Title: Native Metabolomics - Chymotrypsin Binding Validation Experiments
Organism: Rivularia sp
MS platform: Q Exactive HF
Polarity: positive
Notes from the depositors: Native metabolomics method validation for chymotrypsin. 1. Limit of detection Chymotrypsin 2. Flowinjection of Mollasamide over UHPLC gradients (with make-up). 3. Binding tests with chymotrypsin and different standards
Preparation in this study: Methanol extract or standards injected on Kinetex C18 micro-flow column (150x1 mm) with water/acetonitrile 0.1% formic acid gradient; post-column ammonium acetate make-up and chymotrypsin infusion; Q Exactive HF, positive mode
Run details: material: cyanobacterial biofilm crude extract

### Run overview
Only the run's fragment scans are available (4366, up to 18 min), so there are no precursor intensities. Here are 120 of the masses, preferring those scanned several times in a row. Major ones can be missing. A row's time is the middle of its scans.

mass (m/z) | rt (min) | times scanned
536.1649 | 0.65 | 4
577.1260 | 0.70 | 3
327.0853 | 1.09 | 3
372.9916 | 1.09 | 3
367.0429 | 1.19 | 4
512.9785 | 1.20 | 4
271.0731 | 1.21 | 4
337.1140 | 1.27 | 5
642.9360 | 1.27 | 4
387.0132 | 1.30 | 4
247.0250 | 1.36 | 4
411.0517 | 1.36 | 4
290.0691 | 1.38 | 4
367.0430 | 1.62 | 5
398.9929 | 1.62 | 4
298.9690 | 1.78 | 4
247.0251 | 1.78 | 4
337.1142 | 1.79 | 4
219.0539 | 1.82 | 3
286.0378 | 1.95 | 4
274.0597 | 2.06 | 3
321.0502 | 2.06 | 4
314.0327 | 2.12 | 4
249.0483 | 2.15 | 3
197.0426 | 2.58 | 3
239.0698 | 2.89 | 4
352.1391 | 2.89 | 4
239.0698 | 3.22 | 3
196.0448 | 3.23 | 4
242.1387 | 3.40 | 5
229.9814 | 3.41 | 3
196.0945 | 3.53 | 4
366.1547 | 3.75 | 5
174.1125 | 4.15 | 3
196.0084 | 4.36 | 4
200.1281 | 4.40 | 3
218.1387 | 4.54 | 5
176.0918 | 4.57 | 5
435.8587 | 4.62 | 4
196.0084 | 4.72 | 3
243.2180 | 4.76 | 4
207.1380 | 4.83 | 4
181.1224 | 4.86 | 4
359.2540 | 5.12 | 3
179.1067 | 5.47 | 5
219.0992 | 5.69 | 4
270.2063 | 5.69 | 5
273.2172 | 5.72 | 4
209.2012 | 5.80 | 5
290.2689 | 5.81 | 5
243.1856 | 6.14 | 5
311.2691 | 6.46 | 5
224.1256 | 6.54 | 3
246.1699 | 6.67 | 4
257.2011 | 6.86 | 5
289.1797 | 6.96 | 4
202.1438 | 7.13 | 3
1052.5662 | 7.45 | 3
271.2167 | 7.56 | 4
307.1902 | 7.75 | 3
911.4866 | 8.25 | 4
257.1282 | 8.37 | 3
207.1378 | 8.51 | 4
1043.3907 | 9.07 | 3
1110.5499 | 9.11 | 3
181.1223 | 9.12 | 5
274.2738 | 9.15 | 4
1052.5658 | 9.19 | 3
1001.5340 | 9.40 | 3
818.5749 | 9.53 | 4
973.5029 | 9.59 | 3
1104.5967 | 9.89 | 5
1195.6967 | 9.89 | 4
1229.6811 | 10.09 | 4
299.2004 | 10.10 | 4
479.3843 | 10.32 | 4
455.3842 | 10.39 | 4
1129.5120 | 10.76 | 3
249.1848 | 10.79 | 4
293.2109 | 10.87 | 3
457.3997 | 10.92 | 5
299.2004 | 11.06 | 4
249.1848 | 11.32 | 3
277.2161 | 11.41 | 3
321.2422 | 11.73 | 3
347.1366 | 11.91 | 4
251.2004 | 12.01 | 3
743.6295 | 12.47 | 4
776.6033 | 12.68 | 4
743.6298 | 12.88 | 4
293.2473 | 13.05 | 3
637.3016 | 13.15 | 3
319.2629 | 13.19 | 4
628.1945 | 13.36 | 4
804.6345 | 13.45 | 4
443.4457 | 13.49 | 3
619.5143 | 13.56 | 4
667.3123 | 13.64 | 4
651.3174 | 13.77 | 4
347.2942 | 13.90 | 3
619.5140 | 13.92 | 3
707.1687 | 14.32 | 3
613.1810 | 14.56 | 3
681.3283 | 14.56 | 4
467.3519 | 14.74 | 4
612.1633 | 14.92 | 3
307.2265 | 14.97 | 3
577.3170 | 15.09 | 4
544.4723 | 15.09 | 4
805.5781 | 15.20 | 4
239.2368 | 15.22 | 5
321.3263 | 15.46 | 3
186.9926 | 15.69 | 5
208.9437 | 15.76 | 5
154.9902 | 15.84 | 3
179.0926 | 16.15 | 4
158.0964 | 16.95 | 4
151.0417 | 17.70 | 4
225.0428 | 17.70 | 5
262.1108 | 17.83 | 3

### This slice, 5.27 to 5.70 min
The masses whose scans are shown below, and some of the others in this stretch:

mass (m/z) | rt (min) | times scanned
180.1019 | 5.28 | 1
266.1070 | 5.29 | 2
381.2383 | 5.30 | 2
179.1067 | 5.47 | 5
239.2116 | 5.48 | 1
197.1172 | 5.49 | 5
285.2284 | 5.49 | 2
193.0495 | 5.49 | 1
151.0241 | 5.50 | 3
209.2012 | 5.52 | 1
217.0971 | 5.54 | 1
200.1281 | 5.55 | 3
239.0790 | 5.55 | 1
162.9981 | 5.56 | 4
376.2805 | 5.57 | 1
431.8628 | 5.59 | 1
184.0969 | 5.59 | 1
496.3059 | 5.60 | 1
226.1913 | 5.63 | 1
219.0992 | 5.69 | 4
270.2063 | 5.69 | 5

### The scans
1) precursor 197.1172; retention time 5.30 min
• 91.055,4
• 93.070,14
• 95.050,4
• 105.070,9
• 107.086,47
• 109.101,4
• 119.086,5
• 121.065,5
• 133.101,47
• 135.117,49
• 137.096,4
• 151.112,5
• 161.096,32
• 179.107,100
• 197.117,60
[M+H]+, C11H16O3, CC1(C)CC(O)CC2(C)OC(=O)C=C12, Loliolide [level 2]. Class: Benzofurans.
Fragment ions: 91.055 C7H7+ | 93.070 C7H9+ | 95.050 C6H7O+ | 105.070 C8H9+ | 107.086 C8H11+ | 109.101 C8H13+ | 119.086 C9H11+ | 121.065 C8H9O+ | 133.101 C10H13+ | 135.117 C10H15+ | 137.096 C9H13O+ | 151.112 C10H15O+ | 161.096 C11H13O+ | 179.107 C11H15O2+ | 197.117 precursor

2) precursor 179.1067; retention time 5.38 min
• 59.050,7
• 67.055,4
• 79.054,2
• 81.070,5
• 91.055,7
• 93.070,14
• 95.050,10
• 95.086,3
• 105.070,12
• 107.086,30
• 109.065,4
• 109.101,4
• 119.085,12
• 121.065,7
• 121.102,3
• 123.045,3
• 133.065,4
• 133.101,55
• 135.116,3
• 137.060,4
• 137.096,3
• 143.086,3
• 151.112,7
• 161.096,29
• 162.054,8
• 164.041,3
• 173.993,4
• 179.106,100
The ion is C11H15O2+. Estimated probability 1.00.
Fragment ions: 59.050 C3H7O+ | 67.055 C5H7+ | 79.054 C6H7+ | 81.070 C6H9+ | 91.055 C7H7+ | 93.070 C7H9+ | 95.050 C6H7O+ | 95.086 C7H11+ | 105.070 C8H9+ | 107.086 C8H11+ | 109.065 C7H9O+ | 109.101 C8H13+ | 119.085 C9H11+ | 121.065 C8H9O+ | 121.102 C9H13+ | 123.045 C7H7O2+ | 133.065 C9H9O+ | 133.101 C10H13+ | 135.116 C10H15+ | 137.060 C8H9O2+ | 137.096 C9H13O+ | 143.086 C11H11+ | 151.112 C10H15O+ | 161.096 C11H13O+ | 179.106 precursor

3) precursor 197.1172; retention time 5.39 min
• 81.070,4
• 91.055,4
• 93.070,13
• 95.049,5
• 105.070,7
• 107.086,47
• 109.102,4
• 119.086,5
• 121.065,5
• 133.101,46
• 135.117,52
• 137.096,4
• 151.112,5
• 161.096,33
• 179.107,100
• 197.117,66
[M+H]+ of Loliolide (C11H16O3); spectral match. CC12CC(O)CC(C)(C)C1=CC(=O)O2. Class: Benzofurans.
Fragment ions: 81.070 C6H9+ | 91.055 C7H7+ | 93.070 C7H9+ | 95.049 C6H7O+ | 105.070 C8H9+ | 107.086 C8H11+ | 109.102 C8H13+ | 119.086 C9H11+ | 121.065 C8H9O+ | 133.101 C10H13+ | 135.117 C10H15+ | 137.096 C9H13O+ | 151.112 C10H15O+ | 161.096 C11H13O+ | 179.107 C11H15O2+ | 197.117 precursor

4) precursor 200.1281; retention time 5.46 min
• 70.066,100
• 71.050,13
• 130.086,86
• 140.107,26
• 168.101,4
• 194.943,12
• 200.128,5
The ion is C10H18NO3+. Estimated probability 0.99. Likely class: Carboxylic acids and derivatives.
Fragment ions: 70.066 C4H8N+ | 71.050 C4H7O+ | 130.086 C6H12NO2+ | 140.107 C8H14NO+ | 200.128 precursor

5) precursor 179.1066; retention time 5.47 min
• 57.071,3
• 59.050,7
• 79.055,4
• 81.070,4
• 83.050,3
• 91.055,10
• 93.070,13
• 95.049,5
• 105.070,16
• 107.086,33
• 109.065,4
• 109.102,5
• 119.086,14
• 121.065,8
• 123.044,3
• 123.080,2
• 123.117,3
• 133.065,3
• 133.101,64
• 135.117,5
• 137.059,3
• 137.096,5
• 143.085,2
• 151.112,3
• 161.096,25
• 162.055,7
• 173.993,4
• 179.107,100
The ion is C11H15O2+. Estimated probability 1.00.
Fragment ions: 57.071 C4H9+ | 59.050 C3H7O+ | 79.055 C6H7+ | 81.070 C6H9+ | 83.050 C5H7O+ | 91.055 C7H7+ | 93.070 C7H9+ | 95.049 C6H7O+ | 105.070 C8H9+ | 107.086 C8H11+ | 109.065 C7H9O+ | 109.102 C8H13+ | 119.086 C9H11+ | 121.065 C8H9O+ | 123.044 C7H7O2+ | 123.117 C9H15+ | 133.065 C9H9O+ | 133.101 C10H13+ | 135.117 C10H15+ | 137.059 C8H9O2+ | 137.096 C9H13O+ | 151.112 C10H15O+ | 161.096 C11H13O+ | 179.107 precursor

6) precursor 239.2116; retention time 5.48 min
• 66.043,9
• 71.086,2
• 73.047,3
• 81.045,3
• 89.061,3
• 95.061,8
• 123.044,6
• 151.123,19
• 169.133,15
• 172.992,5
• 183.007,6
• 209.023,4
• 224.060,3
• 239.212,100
Low-mass fragments fit 151.123 C9H15N2+, 95.061 C5H7N2+, 81.045 C4H5N2+, 71.086 C5H11+.

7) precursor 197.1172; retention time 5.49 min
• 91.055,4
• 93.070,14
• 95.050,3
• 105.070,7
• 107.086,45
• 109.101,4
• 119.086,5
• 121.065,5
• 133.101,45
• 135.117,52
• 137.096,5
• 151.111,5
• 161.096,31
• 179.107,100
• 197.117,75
Loliolide, C11H16O3, [M+H]+, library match (level 2). SMILES CC12CC(O)CC(C)(C)C1=CC(=O)O2. Compound class: Organoheterocyclic compounds > Benzofurans.
Fragment ions: 91.055 C7H7+ | 93.070 C7H9+ | 95.050 C6H7O+ | 105.070 C8H9+ | 107.086 C8H11+ | 109.101 C8H13+ | 119.086 C9H11+ | 121.065 C8H9O+ | 133.101 C10H13+ | 135.117 C10H15+ | 137.096 C9H13O+ | 151.111 C10H15O+ | 161.096 C11H13O+ | 179.107 C11H15O2+ | 197.117 precursor

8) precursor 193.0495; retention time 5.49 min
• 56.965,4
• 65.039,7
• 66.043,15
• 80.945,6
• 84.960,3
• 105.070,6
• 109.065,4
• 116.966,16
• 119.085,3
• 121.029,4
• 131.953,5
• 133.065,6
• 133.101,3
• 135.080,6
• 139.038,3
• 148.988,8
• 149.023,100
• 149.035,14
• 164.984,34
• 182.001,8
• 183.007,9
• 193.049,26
C10H9O4+; most likely C10H8O4 as [M+H]+. No structure assigned. Estimated probability 0.71.
Fragment ions: 65.039 C5H5+ | 105.070 C8H9+ | 149.023 C8H5O3+ | 193.049 precursor

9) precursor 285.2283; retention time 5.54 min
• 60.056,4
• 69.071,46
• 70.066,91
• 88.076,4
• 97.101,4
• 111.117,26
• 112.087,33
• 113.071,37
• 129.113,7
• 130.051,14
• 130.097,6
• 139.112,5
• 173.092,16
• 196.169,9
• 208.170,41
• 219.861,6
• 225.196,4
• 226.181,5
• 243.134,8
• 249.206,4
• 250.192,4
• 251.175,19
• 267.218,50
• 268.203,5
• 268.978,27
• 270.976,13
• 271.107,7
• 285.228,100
Tentative composition C14H29N4O2+. Estimated probability 0.59.
Fragment ions: 69.071 C5H9+ | 70.066 C4H8N+ | 111.117 C8H15+ | 112.087 C5H10N3+ | 113.071 C5H9N2O+ | 129.113 C5H13N4+ | 130.097 C5H12N3O+ | 139.112 C9H15O+ | 196.169 C12H22NO+ | 208.170 C13H22NO+ | 225.196 C13H25N2O+ | 226.181 C13H24NO2+ | 268.203 C14H26N3O2+ | 285.228 precursor

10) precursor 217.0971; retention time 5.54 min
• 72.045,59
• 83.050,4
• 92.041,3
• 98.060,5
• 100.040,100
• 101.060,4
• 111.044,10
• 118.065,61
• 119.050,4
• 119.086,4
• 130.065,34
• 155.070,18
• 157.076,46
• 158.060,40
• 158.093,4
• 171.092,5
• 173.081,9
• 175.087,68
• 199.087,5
The ion is C12H13N2O2+. Estimated probability 1.00. Likely class: Indoles and derivatives.
Fragment ions: 72.045 C3H6NO+ | 83.050 C5H7O+ | 98.060 C5H8NO+ | 100.040 C4H6NO2+ | 101.060 C5H9O2+ | 111.044 C6H7O2+ | 118.065 C8H8N+ | 130.065 C9H8N+ | 157.076 C10H9N2+ | 158.060 C10H8NO+ | 171.092 C11H11N2+ | 175.087 C10H11N2O+ | 199.087 C12H11N2O+

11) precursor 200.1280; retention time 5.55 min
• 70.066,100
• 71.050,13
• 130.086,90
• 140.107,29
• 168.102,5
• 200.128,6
The ion is C10H18NO3+. Estimated probability 0.99. Likely class: Carboxylic acids and derivatives.
Fragment ions: 70.066 C4H8N+ | 71.050 C4H7O+ | 130.086 C6H12NO2+ | 140.107 C8H14NO+ | 168.102 C9H14NO2+ | 200.128 precursor

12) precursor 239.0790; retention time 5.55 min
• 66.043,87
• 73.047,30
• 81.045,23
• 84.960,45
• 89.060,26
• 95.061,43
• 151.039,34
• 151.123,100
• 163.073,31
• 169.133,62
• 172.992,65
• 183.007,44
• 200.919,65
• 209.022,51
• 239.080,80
The ion is C12H12N2NaO2+. Another ion of the same compound would help confirm this.

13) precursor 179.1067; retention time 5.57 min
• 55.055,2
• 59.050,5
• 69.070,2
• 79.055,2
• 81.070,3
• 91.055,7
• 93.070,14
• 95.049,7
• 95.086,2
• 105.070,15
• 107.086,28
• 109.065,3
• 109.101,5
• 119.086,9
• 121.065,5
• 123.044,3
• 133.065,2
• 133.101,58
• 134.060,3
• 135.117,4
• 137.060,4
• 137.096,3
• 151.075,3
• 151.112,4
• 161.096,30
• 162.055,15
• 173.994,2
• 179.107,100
The ion is C11H15O2+. Estimated probability 1.00.
Fragment ions: 59.050 C3H7O+ | 79.055 C6H7+ | 81.070 C6H9+ | 91.055 C7H7+ | 93.070 C7H9+ | 95.049 C6H7O+ | 95.086 C7H11+ | 105.070 C8H9+ | 107.086 C8H11+ | 109.065 C7H9O+ | 109.101 C8H13+ | 119.086 C9H11+ | 121.065 C8H9O+ | 123.044 C7H7O2+ | 133.101 C10H13+ | 135.117 C10H15+ | 137.060 C8H9O2+ | 137.096 C9H13O+ | 151.075 C9H11O2+ | 151.112 C10H15O+ | 161.096 C11H13O+ | 179.107 precursor

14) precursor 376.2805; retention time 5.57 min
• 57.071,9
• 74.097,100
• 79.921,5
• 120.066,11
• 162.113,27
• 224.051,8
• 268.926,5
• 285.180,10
Ranked ion formulas (unconfirmed): C18H38N3O5+, score 0.51. Under C18H38N3O5+: assigned ions: 162.113 C7H16NO3+, 120.066 C4H10NO3+, 74.097 C4H12N+, 57.071 C4H9+.

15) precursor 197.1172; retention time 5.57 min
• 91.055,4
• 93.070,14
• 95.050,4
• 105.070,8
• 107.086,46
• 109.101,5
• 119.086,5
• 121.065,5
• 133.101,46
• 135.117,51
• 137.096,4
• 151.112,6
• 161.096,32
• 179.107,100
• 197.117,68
[M+H]+ of Loliolide (C11H16O3); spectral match. CC1(C)CC(O)CC2(C)OC(=O)C=C12. Compound class: Organoheterocyclic compounds > Benzofurans.
Fragment ions: 91.055 C7H7+ | 93.070 C7H9+ | 95.050 C6H7O+ | 105.070 C8H9+ | 107.086 C8H11+ | 109.101 C8H13+ | 119.086 C9H11+ | 121.065 C8H9O+ | 133.101 C10H13+ | 135.117 C10H15+ | 137.096 C9H13O+ | 151.112 C10H15O+ | 161.096 C11H13O+ | 179.107 C11H15O2+ | 197.117 precursor

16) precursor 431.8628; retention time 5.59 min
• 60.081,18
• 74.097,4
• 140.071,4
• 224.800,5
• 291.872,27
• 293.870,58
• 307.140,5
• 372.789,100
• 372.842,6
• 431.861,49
Likely inorganic or metal-containing ion. Estimated probability 0.80.

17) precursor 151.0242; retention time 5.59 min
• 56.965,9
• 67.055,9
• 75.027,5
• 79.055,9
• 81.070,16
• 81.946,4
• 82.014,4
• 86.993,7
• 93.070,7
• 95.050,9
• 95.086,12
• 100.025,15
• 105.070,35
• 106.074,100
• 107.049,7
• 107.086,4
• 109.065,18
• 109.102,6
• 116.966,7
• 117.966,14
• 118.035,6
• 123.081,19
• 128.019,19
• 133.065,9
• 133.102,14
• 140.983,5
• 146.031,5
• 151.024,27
Unassigned.

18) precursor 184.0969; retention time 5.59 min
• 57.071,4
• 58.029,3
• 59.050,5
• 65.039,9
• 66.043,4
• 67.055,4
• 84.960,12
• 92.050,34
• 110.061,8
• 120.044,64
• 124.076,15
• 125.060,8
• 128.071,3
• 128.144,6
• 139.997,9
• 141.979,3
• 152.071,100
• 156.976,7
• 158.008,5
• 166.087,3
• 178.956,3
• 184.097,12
C9H14NO3+; most likely C9H13NO3 as [M+H]+. No structure assigned. Estimated probability 0.86.
Fragment ions: 59.050 C3H7O+ | 65.039 C5H5+ | 92.050 C6H6N+ | 110.061 C6H8NO+ | 120.044 C7H6NO+ | 124.076 C7H10NO+ | 125.060 C7H9O2+ | 152.071 C8H10NO2+ | 184.097 precursor

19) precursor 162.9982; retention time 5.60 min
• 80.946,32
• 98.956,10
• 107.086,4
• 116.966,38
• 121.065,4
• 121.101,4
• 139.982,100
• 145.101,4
Likely inorganic or metal-containing ion. Estimated probability 0.80.

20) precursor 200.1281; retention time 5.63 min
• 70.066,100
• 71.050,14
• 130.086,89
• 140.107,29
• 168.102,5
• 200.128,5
The ion is C10H18NO3+. Estimated probability 0.99. Likely class: Carboxylic acids and derivatives.
Fragment ions: 70.066 C4H8N+ | 71.050 C4H7O+ | 130.086 C6H12NO2+ | 140.107 C8H14NO+ | 168.102 C9H14NO2+ | 200.128 precursor

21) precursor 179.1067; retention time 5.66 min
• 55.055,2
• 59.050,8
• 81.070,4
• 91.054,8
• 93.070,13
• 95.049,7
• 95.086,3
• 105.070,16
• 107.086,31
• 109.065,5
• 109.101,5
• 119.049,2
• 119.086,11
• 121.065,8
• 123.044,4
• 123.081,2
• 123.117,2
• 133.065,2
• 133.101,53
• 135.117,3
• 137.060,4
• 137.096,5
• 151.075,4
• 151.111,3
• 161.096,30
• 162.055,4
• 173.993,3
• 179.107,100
The ion is C11H15O2+. Estimated probability 1.00.
Fragment ions: 55.055 C4H7+ | 59.050 C3H7O+ | 81.070 C6H9+ | 91.054 C7H7+ | 93.070 C7H9+ | 95.049 C6H7O+ | 95.086 C7H11+ | 105.070 C8H9+ | 107.086 C8H11+ | 109.065 C7H9O+ | 109.101 C8H13+ | 119.086 C9H11+ | 121.065 C8H9O+ | 123.044 C7H7O2+ | 123.081 C8H11O+ | 123.117 C9H15+ | 133.065 C9H9O+ | 133.101 C10H13+ | 135.117 C10H15+ | 137.060 C8H9O2+ | 137.096 C9H13O+ | 151.075 C9H11O2+ | 151.111 C10H15O+ | 161.096 C11H13O+ | 179.107 precursor

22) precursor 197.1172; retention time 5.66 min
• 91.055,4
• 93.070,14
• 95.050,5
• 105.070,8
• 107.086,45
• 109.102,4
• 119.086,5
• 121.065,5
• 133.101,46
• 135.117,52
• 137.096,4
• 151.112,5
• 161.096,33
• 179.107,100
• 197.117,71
Level 2: Loliolide | C11H16O3 | [M+H]+ | CC1(C)CC(O)CC2(C)OC(=O)C=C12. (Organoheterocyclic compounds > Benzofurans).
Fragment ions: 91.055 C7H7+ | 93.070 C7H9+ | 95.050 C6H7O+ | 105.070 C8H9+ | 107.086 C8H11+ | 109.102 C8H13+ | 119.086 C9H11+ | 121.065 C8H9O+ | 133.101 C10H13+ | 135.117 C10H15+ | 137.096 C9H13O+ | 151.112 C10H15O+ | 161.096 C11H13O+ | 179.107 C11H15O2+ | 197.117 precursor

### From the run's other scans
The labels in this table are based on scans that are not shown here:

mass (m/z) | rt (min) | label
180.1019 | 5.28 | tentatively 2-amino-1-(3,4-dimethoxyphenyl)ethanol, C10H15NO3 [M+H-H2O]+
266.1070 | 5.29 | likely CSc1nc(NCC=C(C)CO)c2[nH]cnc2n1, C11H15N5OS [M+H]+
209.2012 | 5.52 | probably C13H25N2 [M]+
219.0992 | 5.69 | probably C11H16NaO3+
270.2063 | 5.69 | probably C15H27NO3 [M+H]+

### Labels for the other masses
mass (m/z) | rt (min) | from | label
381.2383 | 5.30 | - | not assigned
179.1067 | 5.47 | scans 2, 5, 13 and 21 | C11H15O2+
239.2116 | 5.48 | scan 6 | not assigned
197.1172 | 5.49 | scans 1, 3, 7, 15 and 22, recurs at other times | putatively Loliolide, C11H16O3 [M+H]+ (perhaps background, or a peak's tail)
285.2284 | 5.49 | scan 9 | tentatively C14H29N4O2+
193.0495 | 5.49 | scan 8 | probably C10H8O4 [M+H]+
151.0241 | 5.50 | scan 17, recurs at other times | not assigned (perhaps background, or a peak's tail)
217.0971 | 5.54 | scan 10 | C12H13N2O2+
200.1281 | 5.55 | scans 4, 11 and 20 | C10H18NO3+
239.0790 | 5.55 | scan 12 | probably C12H12N2NaO2+
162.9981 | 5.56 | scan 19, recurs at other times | probably an inorganic or metal-containing ion (perhaps background, or a peak's tail)
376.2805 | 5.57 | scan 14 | not assigned
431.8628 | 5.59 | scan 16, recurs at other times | probably an inorganic or metal-containing ion (perhaps background, or a peak's tail)
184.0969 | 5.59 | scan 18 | probably C9H13NO3 [M+H]+
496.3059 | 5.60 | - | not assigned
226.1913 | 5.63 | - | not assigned